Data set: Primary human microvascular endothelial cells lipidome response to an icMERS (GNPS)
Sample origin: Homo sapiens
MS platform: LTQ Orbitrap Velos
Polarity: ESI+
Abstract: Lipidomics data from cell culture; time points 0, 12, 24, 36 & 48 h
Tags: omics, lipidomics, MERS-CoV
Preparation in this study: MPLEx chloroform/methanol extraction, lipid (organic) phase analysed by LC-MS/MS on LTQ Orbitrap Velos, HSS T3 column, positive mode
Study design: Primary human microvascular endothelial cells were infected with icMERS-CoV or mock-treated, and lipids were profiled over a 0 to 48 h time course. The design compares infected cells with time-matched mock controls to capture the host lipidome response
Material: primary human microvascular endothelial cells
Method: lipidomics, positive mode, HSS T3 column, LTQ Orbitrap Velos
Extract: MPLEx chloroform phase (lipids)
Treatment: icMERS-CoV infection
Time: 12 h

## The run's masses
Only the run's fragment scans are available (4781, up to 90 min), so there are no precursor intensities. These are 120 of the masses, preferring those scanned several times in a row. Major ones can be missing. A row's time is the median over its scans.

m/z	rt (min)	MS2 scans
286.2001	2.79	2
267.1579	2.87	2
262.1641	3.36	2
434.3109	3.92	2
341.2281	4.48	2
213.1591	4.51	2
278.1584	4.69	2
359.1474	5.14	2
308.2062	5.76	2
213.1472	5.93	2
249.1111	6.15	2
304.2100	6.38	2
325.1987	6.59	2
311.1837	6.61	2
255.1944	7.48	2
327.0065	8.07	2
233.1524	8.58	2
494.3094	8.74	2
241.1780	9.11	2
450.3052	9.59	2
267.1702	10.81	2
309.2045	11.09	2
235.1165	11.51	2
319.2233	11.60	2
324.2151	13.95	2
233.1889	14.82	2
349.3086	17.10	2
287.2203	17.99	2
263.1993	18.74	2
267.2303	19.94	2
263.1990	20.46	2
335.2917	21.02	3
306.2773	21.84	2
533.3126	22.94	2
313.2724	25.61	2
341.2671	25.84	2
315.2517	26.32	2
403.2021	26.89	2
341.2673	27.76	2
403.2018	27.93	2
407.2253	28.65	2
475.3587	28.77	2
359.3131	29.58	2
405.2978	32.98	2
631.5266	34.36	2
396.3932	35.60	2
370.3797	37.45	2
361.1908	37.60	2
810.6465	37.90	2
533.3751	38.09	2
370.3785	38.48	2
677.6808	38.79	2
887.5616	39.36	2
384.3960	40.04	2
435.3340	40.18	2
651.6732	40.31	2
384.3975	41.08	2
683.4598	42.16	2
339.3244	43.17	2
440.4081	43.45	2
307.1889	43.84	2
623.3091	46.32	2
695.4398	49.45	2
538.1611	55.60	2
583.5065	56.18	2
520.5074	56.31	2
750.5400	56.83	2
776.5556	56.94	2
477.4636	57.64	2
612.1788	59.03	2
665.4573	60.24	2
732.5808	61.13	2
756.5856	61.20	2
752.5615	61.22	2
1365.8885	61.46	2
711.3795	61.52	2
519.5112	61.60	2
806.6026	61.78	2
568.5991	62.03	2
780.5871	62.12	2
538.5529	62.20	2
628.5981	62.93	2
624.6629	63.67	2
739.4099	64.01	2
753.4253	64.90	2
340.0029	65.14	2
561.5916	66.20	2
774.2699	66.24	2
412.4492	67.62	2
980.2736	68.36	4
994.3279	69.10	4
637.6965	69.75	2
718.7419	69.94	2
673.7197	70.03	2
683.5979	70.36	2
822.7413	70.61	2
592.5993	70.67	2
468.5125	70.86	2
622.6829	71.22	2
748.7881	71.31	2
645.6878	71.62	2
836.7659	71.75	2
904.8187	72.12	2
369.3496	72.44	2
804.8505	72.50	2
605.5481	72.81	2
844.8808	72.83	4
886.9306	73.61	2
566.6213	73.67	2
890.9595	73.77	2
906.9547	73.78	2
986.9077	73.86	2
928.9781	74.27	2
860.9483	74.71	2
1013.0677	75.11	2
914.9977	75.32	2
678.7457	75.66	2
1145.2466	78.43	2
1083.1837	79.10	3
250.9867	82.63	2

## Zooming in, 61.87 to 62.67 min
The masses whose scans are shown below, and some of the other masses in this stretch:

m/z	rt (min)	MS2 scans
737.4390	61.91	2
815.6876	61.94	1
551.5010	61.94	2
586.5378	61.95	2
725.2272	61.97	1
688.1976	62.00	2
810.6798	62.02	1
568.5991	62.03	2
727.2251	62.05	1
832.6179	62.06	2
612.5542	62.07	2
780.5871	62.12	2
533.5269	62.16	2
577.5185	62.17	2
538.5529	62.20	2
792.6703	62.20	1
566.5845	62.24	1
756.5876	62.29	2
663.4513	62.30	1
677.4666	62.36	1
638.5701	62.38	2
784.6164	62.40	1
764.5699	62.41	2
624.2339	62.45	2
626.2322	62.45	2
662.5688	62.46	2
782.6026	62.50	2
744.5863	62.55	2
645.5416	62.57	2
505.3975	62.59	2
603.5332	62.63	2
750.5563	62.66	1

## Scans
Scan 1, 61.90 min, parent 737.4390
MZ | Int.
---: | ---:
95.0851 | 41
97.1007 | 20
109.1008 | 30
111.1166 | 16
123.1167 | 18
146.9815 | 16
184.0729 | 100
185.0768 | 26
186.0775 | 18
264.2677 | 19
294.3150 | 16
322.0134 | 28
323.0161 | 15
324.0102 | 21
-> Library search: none. No confident formula. Low-mass fragments fit 123.1167 C9H15+, 111.1166 C8H15+, 109.1008 C8H13+, 97.1007 C7H13+, 95.0851 C7H11+.

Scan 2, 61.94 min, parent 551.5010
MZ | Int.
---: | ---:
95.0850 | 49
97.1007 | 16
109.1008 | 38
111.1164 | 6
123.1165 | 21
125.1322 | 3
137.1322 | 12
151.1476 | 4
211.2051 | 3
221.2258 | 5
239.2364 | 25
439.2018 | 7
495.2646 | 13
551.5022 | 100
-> Ion formula C35H67O4+; adduct and structure open.
Assigned peaks: 95.0850 C7H11+; 97.1007 C7H13+; 109.1008 C8H13+; 111.1164 C8H15+; 123.1165 C9H15+; 125.1322 C9H17+; 137.1322 C10H17+; 151.1476 C11H19+; 211.2051 C14H27O+; 221.2258 C16H29+; 239.2364 C16H31O+; 551.5022 C35H67O4+ (precursor)

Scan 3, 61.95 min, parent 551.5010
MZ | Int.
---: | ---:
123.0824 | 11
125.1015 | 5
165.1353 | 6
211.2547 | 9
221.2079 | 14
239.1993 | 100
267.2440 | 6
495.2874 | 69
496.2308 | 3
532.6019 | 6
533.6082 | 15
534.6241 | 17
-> Ion formula C35H67O4+; adduct and structure open.

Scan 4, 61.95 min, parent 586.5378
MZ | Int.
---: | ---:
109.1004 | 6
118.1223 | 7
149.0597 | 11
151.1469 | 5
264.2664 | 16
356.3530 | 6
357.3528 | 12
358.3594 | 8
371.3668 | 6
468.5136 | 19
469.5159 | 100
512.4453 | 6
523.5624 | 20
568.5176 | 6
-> Best ion formula, uncertain: C35H72NO5+.

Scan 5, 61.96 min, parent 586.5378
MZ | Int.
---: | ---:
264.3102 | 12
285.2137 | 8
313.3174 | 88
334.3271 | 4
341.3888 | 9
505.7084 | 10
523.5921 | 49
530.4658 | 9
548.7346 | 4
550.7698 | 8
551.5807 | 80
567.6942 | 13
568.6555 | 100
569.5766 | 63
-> Best ion formula, uncertain: C35H72NO5+. This scan alone may not settle the call. Much of the strong signal is not assigned to this ion.

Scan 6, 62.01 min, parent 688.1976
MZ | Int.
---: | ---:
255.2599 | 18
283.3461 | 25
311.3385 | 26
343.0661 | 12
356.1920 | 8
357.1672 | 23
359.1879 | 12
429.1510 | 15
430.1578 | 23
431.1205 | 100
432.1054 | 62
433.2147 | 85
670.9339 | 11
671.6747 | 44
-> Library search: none. Tentative formulas, best first: C36H34NO13+ 0.11.

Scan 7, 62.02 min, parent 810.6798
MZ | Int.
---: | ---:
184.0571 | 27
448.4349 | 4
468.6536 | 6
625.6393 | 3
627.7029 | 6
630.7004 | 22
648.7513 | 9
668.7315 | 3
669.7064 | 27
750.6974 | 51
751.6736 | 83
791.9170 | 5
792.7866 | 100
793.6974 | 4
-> Best ion formula, uncertain: C48H92NO8+. This scan alone may not settle the call.

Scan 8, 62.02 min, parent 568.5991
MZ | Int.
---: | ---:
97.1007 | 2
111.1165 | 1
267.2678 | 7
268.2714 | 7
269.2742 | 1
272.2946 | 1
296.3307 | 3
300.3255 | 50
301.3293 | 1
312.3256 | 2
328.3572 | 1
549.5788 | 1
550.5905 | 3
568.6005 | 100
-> Formula only (level 4): C37H77NO2, [M+H]+.
Assigned peaks: 97.1007 C7H13+; 267.2678 C18H35O+; 296.3307 C20H42N+; 300.3255 C19H42NO+; 312.3256 C20H42NO+; 550.5905 C37H76NO+ (H2O lost); 568.6005 C37H78NO2+ (precursor)

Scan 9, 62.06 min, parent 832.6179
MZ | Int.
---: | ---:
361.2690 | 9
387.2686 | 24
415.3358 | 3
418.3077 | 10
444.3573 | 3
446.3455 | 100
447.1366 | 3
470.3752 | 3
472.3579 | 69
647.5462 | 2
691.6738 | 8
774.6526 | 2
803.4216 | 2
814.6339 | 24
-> Ion formula C49H87NO7P+; adduct and structure open. This scan alone may not settle the call.

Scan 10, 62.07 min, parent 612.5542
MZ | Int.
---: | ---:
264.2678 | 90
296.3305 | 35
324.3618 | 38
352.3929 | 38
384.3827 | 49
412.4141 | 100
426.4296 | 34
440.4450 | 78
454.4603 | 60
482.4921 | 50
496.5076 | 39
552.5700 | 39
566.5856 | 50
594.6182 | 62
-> Ion formula C37H74NO5+; adduct and structure open. Class: Glycerolipids.
Assigned peaks: 264.2678 C18H34N+; 296.3305 C20H42N+; 324.3618 C22H46N+; 352.3929 C24H50N+; 384.3827 C24H50NO2+; 412.4141 C26H54NO2+; 426.4296 C27H56NO2+; 440.4450 C28H58NO2+; 454.4603 C29H60NO2+; 482.4921 C31H64NO2+; 496.5076 C32H66NO2+

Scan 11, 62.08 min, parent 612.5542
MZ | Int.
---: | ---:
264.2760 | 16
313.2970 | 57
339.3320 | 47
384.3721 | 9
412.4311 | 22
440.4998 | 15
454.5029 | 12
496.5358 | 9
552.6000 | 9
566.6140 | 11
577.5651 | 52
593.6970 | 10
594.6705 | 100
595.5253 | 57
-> Best ion formula, uncertain: C37H74NO5+.

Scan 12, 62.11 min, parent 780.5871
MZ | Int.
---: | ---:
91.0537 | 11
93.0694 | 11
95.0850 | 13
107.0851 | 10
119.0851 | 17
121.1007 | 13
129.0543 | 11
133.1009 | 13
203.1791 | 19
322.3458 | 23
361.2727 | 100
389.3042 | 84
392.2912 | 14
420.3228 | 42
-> Ion formula C45H83NO7P+; adduct and structure open. Class: Glycerophospholipids.
Assigned peaks: 91.0537 C7H7+; 93.0694 C7H9+; 95.0850 C7H11+; 107.0851 C8H11+; 119.0851 C9H11+; 121.1007 C9H13+; 129.0543 C6H9O3+; 133.1009 C10H13+; 203.1791 C15H23+; 322.3458 C22H44N+; 361.2727 C23H37O3+; 389.3042 C25H41O3+; 392.2912 C20H43NO4P+

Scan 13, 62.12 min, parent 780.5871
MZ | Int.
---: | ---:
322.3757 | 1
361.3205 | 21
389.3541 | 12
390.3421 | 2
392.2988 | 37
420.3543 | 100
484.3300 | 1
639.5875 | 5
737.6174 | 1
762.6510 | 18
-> Best ion formula, uncertain: C45H83NO7P+.

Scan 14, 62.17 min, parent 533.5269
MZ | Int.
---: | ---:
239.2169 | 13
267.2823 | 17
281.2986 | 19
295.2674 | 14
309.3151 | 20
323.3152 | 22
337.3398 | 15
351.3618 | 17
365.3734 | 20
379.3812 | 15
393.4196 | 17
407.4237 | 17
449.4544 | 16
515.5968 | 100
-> Ion formula C36H69O2+; adduct and structure open. This scan alone may not settle the call. Much of the strong signal is not assigned to this ion.

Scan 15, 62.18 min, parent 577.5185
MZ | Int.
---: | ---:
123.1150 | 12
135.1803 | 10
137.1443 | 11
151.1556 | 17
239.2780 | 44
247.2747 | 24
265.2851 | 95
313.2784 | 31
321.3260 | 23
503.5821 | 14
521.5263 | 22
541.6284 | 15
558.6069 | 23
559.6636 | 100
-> Ion formula C37H69O4+; adduct and structure open. This scan alone may not settle the call.

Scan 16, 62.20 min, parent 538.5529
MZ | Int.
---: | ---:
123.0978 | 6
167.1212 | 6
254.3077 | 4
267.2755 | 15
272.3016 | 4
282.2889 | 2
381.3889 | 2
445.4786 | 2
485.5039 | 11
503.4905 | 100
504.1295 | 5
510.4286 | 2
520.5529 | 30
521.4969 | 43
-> Ion formula C35H72NO2+; adduct and structure open. This scan alone may not settle the call. Much of the strong signal is not assigned to this ion.

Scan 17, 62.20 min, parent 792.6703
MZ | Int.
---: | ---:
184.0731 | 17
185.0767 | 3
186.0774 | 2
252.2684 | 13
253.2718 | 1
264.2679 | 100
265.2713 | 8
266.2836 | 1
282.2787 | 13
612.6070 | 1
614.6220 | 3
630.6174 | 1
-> Tentatively the lipid HexCer 42:2;O2 (C48H91NO8, [M+H-H2O]+).
Assigned peaks: 252.2684 C17H34N+; 264.2679 C18H34N+; 282.2787 C18H36NO+

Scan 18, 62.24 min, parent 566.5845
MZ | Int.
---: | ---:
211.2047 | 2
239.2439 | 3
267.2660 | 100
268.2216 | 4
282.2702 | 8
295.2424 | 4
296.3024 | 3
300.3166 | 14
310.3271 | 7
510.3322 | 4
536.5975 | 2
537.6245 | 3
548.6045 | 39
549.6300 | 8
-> Best ion formula, uncertain: C37H76NO2+.
Assigned peaks: 267.2660 C18H35O+

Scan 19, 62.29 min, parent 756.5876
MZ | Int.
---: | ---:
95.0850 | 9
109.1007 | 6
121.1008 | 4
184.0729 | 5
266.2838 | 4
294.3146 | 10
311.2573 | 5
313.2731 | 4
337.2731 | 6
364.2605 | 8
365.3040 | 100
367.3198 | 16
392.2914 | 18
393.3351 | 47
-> Ion formula C43H83NO7P+; adduct and structure open. Class: Glycerophospholipids.
Assigned peaks: 95.0850 C7H11+; 109.1007 C8H13+; 121.1008 C9H13+; 184.0729 C5H15NO4P+; 266.2838 C18H36N+; 294.3146 C20H40N+; 311.2573 C19H35O3+; 313.2731 C19H37O3+; 337.2731 C21H37O3+; 365.3040 C23H41O3+; 367.3198 C23H43O3+; 393.3351 C25H45O3+

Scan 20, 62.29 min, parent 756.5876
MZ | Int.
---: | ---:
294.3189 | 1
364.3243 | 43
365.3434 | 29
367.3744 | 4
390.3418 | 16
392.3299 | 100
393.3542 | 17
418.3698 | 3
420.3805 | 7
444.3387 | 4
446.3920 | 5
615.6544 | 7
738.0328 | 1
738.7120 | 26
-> Best ion formula, uncertain: C43H83NO7P+.
Assigned peaks: 392.3299 C28H42N+; 420.3805 C27H50NO2+

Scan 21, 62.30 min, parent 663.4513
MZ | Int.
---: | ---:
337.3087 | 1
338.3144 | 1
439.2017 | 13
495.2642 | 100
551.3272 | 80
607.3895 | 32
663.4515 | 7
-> Likely Tris(2,4-di-tert-butylphenyl)phosphate, CC(C)(C)c1ccc(OP(=O)(Oc2ccc(C(C)(C)C)cc2C(C)(C)C)Oc2ccc(C(C)(C)C)cc2C(C)(C)C)c(C(C)(C)C)c1 or a close isomer (C42H63O4P, [M+H]+). Class: Organic phosphoric acids and derivatives.
Structure candidates for C42H63O4P [M+H]+, most likely first: Tris(2,4-di-tert-butylphenyl)phosphate, CC(C)(C)c1ccc(OP(=O)(Oc2ccc(C(C)(C)C)cc2C(C)(C)C)Oc2ccc(C(C)(C)C)cc2C(C)(C)C)c(C(C)(C)C)c1, p=0.40; tris(3,5-ditert-butylphenyl) phosphate, CC(C)(C)c1cc(OP(=O)(Oc2cc(C(C)(C)C)cc(C(C)(C)C)c2)Oc2cc(C(C)(C)C)cc(C(C)(C)C)c2)cc(C(C)(C)C)c1, p=0.04; something else, p=0.56
Assigned peaks: 439.2017 C26H32O4P+; 495.2642 C30H40O4P+; 551.3272 C34H48O4P+; 607.3895 C38H56O4P+ (C4H8 lost); 663.4515 C42H64O4P+ (precursor)

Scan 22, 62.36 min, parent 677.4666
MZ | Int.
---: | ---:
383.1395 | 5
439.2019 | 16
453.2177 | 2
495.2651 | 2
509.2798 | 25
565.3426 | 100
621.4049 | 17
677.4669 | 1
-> Best ion formula, uncertain: C43H66O4P+.
Assigned peaks: 383.1395 C22H24O4P+; 439.2019 C26H32O4P+; 509.2798 C31H42O4P+; 565.3426 C35H50O4P+; 621.4049 C39H58O4P+ (C4H8 lost); 677.4669 C43H66O4P+ (precursor)

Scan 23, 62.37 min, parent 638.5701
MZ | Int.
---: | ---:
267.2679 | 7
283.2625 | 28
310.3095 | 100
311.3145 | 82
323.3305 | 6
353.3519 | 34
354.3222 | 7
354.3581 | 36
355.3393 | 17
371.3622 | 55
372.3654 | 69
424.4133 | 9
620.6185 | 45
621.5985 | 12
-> Best ion formula, uncertain: C39H76NO5+.

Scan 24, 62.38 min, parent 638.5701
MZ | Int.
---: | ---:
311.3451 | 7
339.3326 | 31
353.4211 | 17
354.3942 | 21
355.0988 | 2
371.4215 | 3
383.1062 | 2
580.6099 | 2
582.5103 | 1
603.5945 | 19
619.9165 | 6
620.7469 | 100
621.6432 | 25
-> Reads as inorganic or metal-containing ion.

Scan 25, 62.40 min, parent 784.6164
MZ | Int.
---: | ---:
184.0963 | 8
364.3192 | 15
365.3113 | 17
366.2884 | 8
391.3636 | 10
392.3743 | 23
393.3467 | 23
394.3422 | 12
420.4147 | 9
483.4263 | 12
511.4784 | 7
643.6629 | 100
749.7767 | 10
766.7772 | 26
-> Best ion formula, uncertain: C45H87NO7P+.
Assigned peaks: 184.0963 C9H14NO3+; 364.3192 C23H42NO2+; 393.3467 C22H50O3P+; 394.3422 C21H49NO3P+

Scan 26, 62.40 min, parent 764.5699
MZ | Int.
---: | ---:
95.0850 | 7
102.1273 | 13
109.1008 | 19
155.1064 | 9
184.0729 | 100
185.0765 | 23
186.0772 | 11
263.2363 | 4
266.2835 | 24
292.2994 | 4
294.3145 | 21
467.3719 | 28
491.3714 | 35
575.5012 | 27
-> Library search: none. No confident formula. Low-mass fragments fit 155.1064 C9H15O2+, 109.1008 C8H13+, 102.1273 C6H16N+, 95.0850 C7H11+.

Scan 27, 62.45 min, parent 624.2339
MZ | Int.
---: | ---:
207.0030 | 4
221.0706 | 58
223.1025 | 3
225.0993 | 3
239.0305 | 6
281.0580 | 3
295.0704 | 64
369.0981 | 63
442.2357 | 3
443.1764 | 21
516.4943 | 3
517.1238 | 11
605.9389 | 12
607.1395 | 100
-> Reads as siloxane background ion. This scan alone may not settle the call.

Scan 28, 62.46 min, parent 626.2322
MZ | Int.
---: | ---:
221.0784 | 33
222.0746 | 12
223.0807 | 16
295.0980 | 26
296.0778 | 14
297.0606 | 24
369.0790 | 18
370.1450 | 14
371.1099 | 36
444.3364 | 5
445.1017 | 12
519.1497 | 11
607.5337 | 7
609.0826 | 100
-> Reads as siloxane background ion. This scan alone may not settle the call.

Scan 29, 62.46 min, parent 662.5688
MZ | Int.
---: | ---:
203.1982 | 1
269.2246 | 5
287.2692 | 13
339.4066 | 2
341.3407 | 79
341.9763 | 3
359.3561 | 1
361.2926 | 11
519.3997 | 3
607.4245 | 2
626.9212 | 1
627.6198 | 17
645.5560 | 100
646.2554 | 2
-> Best ion formula, uncertain: C41H76NO5+. Much of the strong signal is not assigned to this ion.

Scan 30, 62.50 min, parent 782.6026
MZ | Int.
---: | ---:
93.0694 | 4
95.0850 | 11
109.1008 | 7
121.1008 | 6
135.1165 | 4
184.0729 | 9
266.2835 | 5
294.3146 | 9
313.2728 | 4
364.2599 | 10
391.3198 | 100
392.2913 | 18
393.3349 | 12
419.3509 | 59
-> Ion formula C45H85NO7P+; adduct and structure open. Class: Glycerophospholipids.
Assigned peaks: 95.0850 C7H11+; 109.1008 C8H13+; 121.1008 C9H13+; 135.1165 C10H15+; 184.0729 C5H15NO4P+; 266.2835 C18H36N+; 294.3146 C20H40N+; 313.2728 C19H37O3+; 364.2599 C18H39NO4P+; 391.3198 C25H43O3+; 392.2913 C20H43NO4P+; 393.3349 C25H45O3+; 419.3509 C27H47O3+

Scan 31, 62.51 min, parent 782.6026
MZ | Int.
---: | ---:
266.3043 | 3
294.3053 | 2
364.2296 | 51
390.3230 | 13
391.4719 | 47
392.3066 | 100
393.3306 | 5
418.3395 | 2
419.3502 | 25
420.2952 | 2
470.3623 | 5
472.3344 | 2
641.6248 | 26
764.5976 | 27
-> Best ion formula, uncertain: C45H85NO7P+. Class: Glycerophospholipids.
Assigned peaks: 419.3502 C27H47O3+

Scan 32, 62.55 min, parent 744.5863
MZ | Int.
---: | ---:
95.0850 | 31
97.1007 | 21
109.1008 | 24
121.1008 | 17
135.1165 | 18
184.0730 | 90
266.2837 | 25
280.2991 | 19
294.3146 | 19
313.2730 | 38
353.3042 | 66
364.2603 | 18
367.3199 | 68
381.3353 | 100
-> Lipid: PC O-34:2 (C42H82NO7P, [M+H]+). Sum composition; the individual chains are not resolved.
Assigned peaks: 95.0850 C7H11+; 97.1007 C7H13+; 109.1008 C8H13+; 121.1008 C9H13+; 135.1165 C10H15+; 184.0730 C5H15NO4P+; 266.2837 C18H36N+; 280.2991 C19H38N+; 294.3146 C20H40N+; 313.2730 C19H37O3+; 353.3042 C22H41O3+; 367.3199 C23H43O3+; 381.3353 C24H45O3+

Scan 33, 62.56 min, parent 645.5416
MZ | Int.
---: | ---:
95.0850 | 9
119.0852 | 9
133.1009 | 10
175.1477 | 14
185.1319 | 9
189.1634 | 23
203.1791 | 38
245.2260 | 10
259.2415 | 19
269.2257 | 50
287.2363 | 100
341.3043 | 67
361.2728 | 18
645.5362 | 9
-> Ion C41H73O5+, likely [M+H]+ of C41H72O5; structure open. Class: Glycerolipids.
Assigned peaks: 95.0850 C7H11+; 119.0852 C9H11+; 133.1009 C10H13+; 175.1477 C13H19+; 185.1319 C14H17+; 189.1634 C14H21+; 203.1791 C15H23+; 245.2260 C18H29+; 259.2415 C19H31+; 269.2257 C20H29+; 287.2363 C20H31O+; 341.3043 C21H41O3+; 361.2728 C23H37O3+; 645.5362 C41H73O5+ (precursor)

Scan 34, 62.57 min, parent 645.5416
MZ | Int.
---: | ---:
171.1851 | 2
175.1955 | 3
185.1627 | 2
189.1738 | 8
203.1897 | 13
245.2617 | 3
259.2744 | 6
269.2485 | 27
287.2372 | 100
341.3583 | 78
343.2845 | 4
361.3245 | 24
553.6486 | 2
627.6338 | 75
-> Ion C41H73O5+, likely [M+H]+ of C41H72O5; structure open. Much of the strong signal is not assigned to this ion.

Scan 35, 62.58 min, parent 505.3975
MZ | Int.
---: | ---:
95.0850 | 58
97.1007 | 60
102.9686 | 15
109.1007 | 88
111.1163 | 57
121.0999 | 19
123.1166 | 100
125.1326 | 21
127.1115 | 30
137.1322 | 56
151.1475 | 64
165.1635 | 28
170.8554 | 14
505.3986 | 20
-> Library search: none. No confident formula. Low-mass fragments fit 165.1635 C12H21+, 151.1475 C11H19+, 137.1322 C10H17+, 127.1115 C8H15O+, 125.1326 C9H17+, 123.1166 C9H15+, 121.0999 C9H13+, 111.1163 C8H15+, 109.1007 C8H13+, 97.1007 C7H13+, 95.0850 C7H11+.

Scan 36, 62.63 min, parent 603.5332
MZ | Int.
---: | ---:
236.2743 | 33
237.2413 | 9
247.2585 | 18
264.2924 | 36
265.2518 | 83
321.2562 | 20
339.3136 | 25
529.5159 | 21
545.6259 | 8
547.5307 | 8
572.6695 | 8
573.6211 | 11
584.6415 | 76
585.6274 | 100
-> Ion formula C39H71O4+; adduct and structure open. This scan alone may not settle the call.

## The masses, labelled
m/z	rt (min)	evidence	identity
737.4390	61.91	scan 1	unlabelled
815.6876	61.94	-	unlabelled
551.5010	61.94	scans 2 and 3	C35H67O4+
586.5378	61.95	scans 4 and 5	tentatively C35H72NO5+
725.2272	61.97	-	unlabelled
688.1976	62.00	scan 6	unlabelled
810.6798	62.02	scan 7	tentatively C48H92NO8+
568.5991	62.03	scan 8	probably C37H77NO2 [M+H]+
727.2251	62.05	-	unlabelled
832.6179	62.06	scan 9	probably C49H87NO7P+
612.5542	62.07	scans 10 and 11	C37H74NO5+
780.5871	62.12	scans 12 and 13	C45H83NO7P+
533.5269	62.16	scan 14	probably C36H69O2+ (the spectrum may be mixed)
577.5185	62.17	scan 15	probably C37H69O4+
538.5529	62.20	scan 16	probably C35H72NO2+ (the spectrum may be mixed)
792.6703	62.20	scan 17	tentatively HexCer 42:2;O2, C48H91NO8 [M+H-H2O]+
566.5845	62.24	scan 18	tentatively C37H76NO2+
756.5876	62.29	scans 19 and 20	C43H83NO7P+
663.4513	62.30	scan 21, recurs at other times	likely Tris(2,4-di-tert-butylphenyl)phosphate or an isomer, C42H63O4P [M+H]+, usually a lab contaminant (perhaps background, or a peak's tail)
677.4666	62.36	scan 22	tentatively C43H66O4P+
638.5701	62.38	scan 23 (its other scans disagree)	tentatively C39H76NO5+
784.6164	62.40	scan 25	tentatively C45H87NO7P+
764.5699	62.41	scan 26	unlabelled
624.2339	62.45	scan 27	probably a siloxane background ion
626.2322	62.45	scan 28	probably a siloxane background ion
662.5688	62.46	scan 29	tentatively C41H76NO5+ (the spectrum may be mixed)
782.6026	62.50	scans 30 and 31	C45H85NO7P+
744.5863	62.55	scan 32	PC O-34:2, C42H82NO7P [M+H]+
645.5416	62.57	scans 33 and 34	probably C41H72O5 [M+H]+
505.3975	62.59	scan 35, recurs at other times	unlabelled (perhaps background, or a peak's tail)
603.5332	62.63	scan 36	probably C39H71O4+
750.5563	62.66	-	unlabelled